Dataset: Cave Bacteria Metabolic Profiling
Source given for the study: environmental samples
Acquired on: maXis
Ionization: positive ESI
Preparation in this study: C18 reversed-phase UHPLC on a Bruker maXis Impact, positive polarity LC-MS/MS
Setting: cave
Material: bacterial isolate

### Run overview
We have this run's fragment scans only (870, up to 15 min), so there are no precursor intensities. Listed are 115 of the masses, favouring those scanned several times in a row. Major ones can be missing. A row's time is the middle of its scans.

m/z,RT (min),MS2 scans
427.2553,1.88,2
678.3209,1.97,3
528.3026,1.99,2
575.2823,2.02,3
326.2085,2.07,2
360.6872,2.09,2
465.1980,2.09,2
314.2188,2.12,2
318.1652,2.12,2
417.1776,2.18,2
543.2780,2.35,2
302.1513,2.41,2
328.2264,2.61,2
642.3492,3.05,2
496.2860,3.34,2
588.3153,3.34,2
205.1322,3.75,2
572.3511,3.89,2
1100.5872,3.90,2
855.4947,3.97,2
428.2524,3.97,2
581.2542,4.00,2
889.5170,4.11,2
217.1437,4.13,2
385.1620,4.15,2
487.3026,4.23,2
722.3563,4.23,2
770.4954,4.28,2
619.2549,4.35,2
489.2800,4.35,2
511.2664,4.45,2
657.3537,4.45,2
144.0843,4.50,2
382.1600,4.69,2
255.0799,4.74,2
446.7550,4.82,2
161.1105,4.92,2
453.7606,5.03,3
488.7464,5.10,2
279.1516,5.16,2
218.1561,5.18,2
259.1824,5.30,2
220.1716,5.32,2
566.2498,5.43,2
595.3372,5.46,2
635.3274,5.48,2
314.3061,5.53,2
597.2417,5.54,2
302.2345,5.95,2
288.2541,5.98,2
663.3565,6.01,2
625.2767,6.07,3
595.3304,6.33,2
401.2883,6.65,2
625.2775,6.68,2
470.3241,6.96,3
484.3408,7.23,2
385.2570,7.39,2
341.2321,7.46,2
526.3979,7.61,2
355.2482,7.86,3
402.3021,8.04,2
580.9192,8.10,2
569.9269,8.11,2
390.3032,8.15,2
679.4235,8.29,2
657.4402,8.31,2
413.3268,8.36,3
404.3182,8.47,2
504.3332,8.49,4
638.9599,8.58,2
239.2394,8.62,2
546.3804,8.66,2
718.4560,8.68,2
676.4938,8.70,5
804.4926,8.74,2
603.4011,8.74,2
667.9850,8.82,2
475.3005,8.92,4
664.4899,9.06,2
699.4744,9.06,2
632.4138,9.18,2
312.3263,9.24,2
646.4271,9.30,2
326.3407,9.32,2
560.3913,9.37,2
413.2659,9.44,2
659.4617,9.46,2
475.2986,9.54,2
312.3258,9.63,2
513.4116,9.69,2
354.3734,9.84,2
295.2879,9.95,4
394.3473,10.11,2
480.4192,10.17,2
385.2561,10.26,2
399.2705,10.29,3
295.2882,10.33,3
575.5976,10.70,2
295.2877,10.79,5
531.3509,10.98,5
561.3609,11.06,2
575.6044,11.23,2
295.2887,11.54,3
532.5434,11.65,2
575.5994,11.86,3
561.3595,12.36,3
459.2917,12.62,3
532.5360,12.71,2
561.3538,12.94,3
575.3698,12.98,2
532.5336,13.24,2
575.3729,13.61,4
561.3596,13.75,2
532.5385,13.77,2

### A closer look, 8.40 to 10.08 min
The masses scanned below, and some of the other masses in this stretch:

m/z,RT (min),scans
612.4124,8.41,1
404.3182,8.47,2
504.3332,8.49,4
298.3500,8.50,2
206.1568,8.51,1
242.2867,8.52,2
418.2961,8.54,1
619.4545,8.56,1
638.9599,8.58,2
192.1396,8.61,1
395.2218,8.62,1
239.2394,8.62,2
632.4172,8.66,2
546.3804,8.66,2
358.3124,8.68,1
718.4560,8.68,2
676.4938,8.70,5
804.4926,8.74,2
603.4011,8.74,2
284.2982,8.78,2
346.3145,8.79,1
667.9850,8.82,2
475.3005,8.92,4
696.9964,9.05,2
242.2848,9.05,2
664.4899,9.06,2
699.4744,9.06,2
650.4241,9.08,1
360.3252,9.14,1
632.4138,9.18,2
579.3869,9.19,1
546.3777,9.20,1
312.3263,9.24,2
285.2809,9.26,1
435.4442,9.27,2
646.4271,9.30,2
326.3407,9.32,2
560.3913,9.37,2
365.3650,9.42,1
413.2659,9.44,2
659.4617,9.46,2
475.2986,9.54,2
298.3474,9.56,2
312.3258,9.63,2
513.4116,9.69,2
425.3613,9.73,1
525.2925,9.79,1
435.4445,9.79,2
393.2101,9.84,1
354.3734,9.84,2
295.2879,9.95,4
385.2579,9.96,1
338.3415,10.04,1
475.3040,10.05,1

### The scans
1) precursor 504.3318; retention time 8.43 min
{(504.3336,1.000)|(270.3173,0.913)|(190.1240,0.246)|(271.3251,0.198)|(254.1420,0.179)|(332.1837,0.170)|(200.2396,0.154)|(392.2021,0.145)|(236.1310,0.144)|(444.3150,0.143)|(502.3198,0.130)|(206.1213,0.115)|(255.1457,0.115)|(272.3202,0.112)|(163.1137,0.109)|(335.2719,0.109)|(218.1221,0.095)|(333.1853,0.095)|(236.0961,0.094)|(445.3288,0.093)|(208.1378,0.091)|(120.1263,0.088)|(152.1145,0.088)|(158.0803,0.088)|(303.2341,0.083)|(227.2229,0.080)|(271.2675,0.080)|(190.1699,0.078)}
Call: C27H47NNaO6+; most likely C27H47NO6 as [M+Na]+. No structure assigned. A better scan would help confirm this. (p = 0.77).
Peaks:
163.1137 C11H15O+
190.1240 C12H16NO+
200.2396 C13H30N+
236.1310 C13H18NO3+
270.3173 C18H40N+
303.2341 C20H31O2+
332.1837 C17H27NNaO4+
392.2021 C19H31NNaO6+
444.3150 C27H42NO4+
445.3288 C26H46NaO4+ loss of CHNO2
504.3336 precursor

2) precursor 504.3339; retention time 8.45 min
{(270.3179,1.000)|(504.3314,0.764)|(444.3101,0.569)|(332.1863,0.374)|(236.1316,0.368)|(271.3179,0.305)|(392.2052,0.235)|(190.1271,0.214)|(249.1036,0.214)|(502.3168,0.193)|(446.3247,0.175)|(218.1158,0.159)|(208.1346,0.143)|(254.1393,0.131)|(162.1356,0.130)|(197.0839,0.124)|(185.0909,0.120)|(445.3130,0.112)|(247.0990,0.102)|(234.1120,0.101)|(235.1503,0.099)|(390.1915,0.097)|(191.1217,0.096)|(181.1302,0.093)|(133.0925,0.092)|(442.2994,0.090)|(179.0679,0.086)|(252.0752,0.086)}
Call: Best ion formula, uncertain: C27H47NNaO6+. A better scan would help confirm this. (p = 0.55).
Peaks:
179.0679 C8H12NaO3+
208.1346 C12H18NO2+
235.1503 C18H19+
270.3179 C18H40N+
332.1863 C17H27NNaO4+
390.1915 C19H29NNaO6+
392.2052 C19H31NNaO6+
504.3314 precursor

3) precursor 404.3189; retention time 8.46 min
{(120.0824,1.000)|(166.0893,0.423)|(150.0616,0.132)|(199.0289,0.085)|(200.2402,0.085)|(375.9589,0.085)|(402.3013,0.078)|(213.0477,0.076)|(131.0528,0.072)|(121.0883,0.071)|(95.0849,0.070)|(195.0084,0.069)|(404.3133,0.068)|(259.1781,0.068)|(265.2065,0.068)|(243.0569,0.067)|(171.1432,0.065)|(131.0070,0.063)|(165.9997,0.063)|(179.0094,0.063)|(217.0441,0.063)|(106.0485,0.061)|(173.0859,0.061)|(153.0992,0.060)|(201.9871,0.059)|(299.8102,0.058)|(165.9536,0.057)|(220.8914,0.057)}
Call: [M+H]+ of C25H41NO3; probably Phe-C16:0, CCCCCCCCCCCCCCCC(=O)NC(Cc1ccccc1)C(=O)O or a near isomer. (p = 0.74). Class: Carboxylic acids and derivatives.
Peaks:
95.0849 C7H11+
106.0485 C3H8NO3+
120.0824 C8H10N+
404.3133 precursor
Possible structures for C25H41NO3 [M+H]+ (probability):
43% Phe-C16:0, CCCCCCCCCCCCCCCC(=O)NC(Cc1ccccc1)C(=O)O
57% something else

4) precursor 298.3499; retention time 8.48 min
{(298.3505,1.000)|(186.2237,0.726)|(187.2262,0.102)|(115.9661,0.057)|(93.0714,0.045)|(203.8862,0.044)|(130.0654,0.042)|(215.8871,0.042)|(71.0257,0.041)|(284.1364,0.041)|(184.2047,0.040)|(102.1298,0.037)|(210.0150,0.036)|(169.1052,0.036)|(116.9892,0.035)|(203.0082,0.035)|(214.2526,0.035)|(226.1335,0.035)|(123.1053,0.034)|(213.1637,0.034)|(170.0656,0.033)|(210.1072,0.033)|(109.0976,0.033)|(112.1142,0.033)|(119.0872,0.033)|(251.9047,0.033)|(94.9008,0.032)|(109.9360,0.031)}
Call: Best ion formula, uncertain: C20H44N+. A better scan would help confirm this. (p = 0.85).
Peaks:
184.2047 C12H26N+
186.2237 C12H28N+
214.2526 C14H32N+ loss of C6H12
298.3505 precursor

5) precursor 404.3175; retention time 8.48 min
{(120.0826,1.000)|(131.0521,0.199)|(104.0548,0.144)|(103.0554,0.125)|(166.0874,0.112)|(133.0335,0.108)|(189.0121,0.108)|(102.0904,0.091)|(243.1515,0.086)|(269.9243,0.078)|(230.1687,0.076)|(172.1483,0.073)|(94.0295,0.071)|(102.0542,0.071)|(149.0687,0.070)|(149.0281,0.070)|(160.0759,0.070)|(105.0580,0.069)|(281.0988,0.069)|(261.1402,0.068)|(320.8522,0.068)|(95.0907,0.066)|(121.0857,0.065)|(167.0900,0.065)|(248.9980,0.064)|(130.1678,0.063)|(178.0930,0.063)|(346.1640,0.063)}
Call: [M+H]+ of C25H41NO3; probably Phe-C16:0, CCCCCCCCCCCCCCCC(=O)NC(Cc1ccccc1)C(=O)O or a near isomer. (p = 0.78). Class: Carboxylic acids and derivatives.
Peaks:
94.0295 C5H4NO+
102.0542 C4H8NO2+
102.0904 C5H12NO+
103.0554 C8H7+
120.0826 C8H10N+
160.0759 C10H10NO+
166.0874 C9H12NO2+

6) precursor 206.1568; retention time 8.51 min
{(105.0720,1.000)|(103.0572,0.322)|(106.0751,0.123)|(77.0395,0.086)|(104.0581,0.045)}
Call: Candidate ion formulas, none certain: C10H24NOS+ 0.26.

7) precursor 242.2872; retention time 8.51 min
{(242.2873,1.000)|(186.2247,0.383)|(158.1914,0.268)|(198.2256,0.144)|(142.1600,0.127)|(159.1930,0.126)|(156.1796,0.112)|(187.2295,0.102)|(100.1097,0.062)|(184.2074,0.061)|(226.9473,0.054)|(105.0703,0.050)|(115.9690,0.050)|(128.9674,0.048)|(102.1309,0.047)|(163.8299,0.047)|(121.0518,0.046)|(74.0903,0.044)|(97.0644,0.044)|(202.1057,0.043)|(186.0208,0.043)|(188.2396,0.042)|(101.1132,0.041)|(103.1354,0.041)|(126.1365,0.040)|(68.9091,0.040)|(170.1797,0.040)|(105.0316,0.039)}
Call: Ion formula C16H36N+; adduct and structure open. A better scan would help confirm this.

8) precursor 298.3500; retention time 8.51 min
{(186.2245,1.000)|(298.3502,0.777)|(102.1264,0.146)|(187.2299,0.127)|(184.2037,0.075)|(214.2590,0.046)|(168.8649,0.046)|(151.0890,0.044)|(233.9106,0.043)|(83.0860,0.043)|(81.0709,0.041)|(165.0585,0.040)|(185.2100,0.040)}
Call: Best ion formula, uncertain: C20H44N+. A better scan would help confirm this.

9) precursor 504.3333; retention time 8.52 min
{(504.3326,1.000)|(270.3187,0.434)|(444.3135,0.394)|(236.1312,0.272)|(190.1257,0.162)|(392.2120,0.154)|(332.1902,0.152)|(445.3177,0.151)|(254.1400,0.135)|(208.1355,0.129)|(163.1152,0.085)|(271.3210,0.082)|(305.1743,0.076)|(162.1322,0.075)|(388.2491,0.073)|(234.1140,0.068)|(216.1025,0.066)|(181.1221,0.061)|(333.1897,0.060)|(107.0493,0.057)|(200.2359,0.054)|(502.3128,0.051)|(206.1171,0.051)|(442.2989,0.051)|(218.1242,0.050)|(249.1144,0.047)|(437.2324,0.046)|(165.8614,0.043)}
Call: C27H47NNaO6+; most likely C27H47NO6 as [M+Na]+. No structure assigned. A better scan would help confirm this. (p = 0.77).
Peaks:
107.0493 C7H7O+
200.2359 C13H30N+
208.1355 C12H18NO2+
216.1025 C13H14NO2+
234.1140 C13H16NO3+
249.1144 C14H17O4+
254.1400 C13H20NO4+
270.3187 C18H40N+
388.2491 C21H35NNaO4+
504.3326 precursor

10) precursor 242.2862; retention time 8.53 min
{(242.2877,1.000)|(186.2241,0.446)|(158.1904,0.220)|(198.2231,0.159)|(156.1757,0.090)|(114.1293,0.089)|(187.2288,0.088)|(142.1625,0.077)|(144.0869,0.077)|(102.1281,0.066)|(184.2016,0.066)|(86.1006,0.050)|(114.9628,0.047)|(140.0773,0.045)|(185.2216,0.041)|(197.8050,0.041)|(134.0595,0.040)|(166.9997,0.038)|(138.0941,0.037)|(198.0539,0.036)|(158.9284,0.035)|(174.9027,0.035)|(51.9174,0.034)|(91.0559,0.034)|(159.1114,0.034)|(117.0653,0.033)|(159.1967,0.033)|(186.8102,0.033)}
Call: Losses from the precursor: C4H8 to 186.2241. Small ions: 158.1904 C10H24N+, 156.1757 C10H22N+, 114.1293 C7H16N+, 102.1281 C6H16N+.

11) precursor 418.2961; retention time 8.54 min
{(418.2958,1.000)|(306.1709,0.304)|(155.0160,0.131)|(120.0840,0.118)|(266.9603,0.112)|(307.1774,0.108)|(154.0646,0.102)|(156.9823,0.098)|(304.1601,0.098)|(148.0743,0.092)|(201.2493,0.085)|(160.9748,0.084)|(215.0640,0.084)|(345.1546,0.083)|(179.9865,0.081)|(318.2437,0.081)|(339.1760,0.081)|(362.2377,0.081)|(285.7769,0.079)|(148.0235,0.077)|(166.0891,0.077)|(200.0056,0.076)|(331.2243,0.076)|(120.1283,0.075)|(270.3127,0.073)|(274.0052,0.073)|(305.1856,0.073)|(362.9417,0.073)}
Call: Candidate ion formulas, none certain: C22H44NO4S+ 0.18.

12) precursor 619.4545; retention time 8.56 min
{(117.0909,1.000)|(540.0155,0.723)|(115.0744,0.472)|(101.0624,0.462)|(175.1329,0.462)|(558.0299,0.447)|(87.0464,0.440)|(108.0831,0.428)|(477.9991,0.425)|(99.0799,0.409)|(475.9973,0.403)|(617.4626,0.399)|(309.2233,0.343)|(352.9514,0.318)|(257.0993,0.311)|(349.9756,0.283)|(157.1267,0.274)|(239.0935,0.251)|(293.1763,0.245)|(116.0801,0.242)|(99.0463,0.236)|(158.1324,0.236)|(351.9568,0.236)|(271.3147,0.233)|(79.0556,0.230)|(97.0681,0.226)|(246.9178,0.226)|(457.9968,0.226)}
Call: Small ions: 116.0801 C4H10N3O+, 79.0556 C6H7+.

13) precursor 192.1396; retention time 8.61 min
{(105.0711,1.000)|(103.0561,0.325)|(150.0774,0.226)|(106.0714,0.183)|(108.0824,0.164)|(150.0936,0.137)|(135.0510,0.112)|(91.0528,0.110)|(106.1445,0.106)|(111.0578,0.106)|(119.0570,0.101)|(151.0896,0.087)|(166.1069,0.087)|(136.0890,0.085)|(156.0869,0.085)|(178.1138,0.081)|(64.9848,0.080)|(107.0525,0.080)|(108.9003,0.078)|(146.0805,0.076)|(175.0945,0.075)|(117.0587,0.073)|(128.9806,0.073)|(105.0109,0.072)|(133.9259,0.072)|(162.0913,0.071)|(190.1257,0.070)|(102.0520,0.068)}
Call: Best ion formula, uncertain: C12H18NO+. (p = 0.57).
Peaks:
91.0528 C7H7+
103.0561 C8H7+ loss of C4H11NO
105.0711 C8H9+ loss of C4H9NO
108.0824 C7H10N+ loss of C5H8O
162.0913 C10H12NO+ loss of C2H6

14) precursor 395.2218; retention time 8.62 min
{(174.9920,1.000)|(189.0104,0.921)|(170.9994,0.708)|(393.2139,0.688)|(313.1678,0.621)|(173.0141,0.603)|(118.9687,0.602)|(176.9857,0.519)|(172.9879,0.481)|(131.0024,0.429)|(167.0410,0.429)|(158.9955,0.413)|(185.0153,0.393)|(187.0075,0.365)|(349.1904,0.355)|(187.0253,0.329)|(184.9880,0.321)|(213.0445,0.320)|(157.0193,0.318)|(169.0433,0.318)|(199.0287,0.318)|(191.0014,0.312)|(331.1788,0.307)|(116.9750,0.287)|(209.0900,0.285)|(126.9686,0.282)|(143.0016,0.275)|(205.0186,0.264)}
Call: Candidate ion formulas, none certain: C17H35N2O6S+ 0.12.

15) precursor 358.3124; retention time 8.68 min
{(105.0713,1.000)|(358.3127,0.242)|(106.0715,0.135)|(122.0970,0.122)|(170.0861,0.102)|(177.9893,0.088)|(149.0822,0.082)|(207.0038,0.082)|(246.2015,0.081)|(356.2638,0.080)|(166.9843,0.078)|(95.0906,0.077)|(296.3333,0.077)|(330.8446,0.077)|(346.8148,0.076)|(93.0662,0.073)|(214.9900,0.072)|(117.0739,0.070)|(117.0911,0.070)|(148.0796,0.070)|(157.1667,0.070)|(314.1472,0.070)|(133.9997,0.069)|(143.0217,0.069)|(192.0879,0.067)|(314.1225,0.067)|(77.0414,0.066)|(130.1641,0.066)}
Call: C24H40NO+; most likely C24H39NO as [M+H]+. No structure assigned. (p = 0.74). Class: Fatty Acyls.
Peaks:
105.0713 C8H9+
122.0970 C8H12N+
358.3127 precursor

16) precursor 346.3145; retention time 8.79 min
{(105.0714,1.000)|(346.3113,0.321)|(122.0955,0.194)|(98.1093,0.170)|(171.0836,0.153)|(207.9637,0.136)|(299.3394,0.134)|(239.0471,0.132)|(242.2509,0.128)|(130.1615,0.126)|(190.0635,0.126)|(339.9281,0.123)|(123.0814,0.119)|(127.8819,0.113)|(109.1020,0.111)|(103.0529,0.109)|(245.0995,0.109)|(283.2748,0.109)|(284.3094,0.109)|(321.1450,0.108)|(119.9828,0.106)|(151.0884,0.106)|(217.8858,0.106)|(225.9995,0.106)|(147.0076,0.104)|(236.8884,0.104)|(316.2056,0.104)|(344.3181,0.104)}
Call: Best ion formula, uncertain: C23H40NO+. A better scan would help confirm this.

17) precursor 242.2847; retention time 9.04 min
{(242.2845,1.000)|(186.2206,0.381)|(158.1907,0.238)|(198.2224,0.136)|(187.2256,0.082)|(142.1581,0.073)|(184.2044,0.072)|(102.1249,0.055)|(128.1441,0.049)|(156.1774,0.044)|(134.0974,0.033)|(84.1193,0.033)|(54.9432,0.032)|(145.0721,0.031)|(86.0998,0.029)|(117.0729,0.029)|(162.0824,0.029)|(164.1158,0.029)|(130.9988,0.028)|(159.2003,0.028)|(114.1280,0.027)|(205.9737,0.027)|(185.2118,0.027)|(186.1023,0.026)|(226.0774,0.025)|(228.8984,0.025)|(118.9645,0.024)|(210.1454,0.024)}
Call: Ion formula C16H36N+; adduct and structure open. (p = 0.98). Class: Organonitrogen compounds. A better scan would help confirm this.
Peaks:
114.1280 C7H16N+
128.1441 C8H18N+
142.1581 C9H20N+
158.1907 C10H24N+ loss of C6H12
184.2044 C12H26N+ loss of C4H10
186.2206 C12H28N+ loss of C4H8
198.2224 C13H28N+ loss of C3H8
242.2845 precursor
Possible structures for C16H36N [M]+ (probability):
16% dibutyl-ethyl-hexylazanium, CCCCCC[N+](CC)(CCCC)CCCC
84% something else

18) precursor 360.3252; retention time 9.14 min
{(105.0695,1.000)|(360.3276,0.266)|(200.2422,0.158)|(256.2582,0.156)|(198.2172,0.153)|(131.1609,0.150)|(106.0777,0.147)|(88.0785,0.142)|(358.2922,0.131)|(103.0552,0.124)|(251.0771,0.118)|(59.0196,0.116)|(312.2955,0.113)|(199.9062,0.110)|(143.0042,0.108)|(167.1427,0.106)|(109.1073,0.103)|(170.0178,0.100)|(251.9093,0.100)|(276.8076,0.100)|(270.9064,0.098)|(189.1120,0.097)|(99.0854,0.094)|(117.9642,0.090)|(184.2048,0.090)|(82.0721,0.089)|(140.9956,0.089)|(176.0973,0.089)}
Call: Ion formula C24H42NO+; adduct and structure open. A better scan would help confirm this.

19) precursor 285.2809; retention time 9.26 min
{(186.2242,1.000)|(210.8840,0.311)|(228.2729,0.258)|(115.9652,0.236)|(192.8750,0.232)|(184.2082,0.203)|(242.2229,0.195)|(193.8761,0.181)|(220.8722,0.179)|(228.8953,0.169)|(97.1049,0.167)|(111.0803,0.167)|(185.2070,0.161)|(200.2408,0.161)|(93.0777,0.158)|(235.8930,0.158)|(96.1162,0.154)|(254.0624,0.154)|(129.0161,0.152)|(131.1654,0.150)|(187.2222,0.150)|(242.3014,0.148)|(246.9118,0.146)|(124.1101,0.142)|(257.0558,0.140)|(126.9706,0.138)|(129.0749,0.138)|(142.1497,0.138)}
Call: Best ion formula, uncertain: C18H37O2+. A better scan would help confirm this. Much of the strong signal is not assigned to this ion.

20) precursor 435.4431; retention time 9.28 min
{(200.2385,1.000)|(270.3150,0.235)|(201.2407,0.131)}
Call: Candidate ion formulas, none certain: C27H55N4+ 0.12.

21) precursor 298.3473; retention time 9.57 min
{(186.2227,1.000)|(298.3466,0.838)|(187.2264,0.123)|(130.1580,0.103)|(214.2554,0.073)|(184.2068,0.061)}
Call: Ion formula C20H44N+; adduct and structure open. (p = 0.97). Class: Organonitrogen compounds.
Peaks:
130.1580 C8H20N+
184.2068 C12H26N+
186.2227 C12H28N+
214.2554 C14H32N+ loss of C6H12
298.3466 precursor

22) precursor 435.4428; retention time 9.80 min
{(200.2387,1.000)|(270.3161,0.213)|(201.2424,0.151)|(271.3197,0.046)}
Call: Candidate ion formulas, none certain: C27H55N4+ 0.19.

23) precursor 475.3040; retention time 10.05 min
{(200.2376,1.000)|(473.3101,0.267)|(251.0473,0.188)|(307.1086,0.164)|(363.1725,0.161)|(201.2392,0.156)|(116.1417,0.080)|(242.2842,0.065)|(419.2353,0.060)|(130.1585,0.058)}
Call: Best ion formula, uncertain: C27H43N2O3S+. (p = 0.51).
Peaks:
116.1417 C7H18N+
130.1585 C8H20N+
200.2376 C13H30N+
242.2842 C16H36N+
307.1086 C15H19N2O3S+
363.1725 C19H27N2O3S+
419.2353 C23H35N2O3S+ loss of C4H8

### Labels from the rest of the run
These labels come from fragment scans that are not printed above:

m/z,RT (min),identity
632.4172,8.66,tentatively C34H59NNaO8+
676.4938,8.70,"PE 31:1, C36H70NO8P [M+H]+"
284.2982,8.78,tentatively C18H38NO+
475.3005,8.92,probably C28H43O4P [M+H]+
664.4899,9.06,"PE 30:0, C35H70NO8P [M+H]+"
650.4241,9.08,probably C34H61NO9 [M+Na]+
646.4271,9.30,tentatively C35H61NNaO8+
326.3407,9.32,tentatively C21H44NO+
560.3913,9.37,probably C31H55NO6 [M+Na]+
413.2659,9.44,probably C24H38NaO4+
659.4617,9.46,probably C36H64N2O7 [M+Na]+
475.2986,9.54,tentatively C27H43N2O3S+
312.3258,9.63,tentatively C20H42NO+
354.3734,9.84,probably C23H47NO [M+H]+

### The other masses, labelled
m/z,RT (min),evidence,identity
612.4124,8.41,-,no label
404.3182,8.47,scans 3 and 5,"likely Phe-C16:0 or an isomer, C25H41NO3 [M+H]+"
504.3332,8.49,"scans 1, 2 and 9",probably C27H47NO6 [M+Na]+
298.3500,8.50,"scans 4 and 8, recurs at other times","tentatively C20H44N+ (perhaps background, or a peak's tail)"
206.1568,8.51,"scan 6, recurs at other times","no label (perhaps background, or a peak's tail)"
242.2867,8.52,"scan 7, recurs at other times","probably C16H36N+ (perhaps background, or a peak's tail)"
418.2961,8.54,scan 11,no label
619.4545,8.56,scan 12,no label
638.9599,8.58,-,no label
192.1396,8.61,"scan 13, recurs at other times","tentatively C12H18NO+ (perhaps background, or a peak's tail)"
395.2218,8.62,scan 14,no label
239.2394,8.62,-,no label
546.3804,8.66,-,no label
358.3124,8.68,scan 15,probably C24H39NO [M+H]+
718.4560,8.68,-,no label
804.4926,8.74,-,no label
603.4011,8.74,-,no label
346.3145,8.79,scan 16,tentatively C23H40NO+
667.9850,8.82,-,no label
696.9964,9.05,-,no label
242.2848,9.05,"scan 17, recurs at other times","probably C16H36N+ (perhaps background, or a peak's tail)"
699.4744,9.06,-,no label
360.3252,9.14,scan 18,probably C24H42NO+
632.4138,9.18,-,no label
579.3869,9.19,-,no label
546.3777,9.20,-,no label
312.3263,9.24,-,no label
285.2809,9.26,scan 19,tentatively C18H37O2+ (the spectrum may be mixed)
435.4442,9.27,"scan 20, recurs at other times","no label (perhaps background, or a peak's tail)"
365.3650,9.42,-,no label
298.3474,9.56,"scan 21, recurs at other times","C20H44N+ (perhaps background, or a peak's tail)"
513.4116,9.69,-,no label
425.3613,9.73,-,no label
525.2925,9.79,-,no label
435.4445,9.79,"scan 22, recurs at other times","no label (perhaps background, or a peak's tail)"
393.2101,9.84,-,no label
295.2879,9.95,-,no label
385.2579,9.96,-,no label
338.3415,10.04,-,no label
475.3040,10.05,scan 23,tentatively C27H43N2O3S+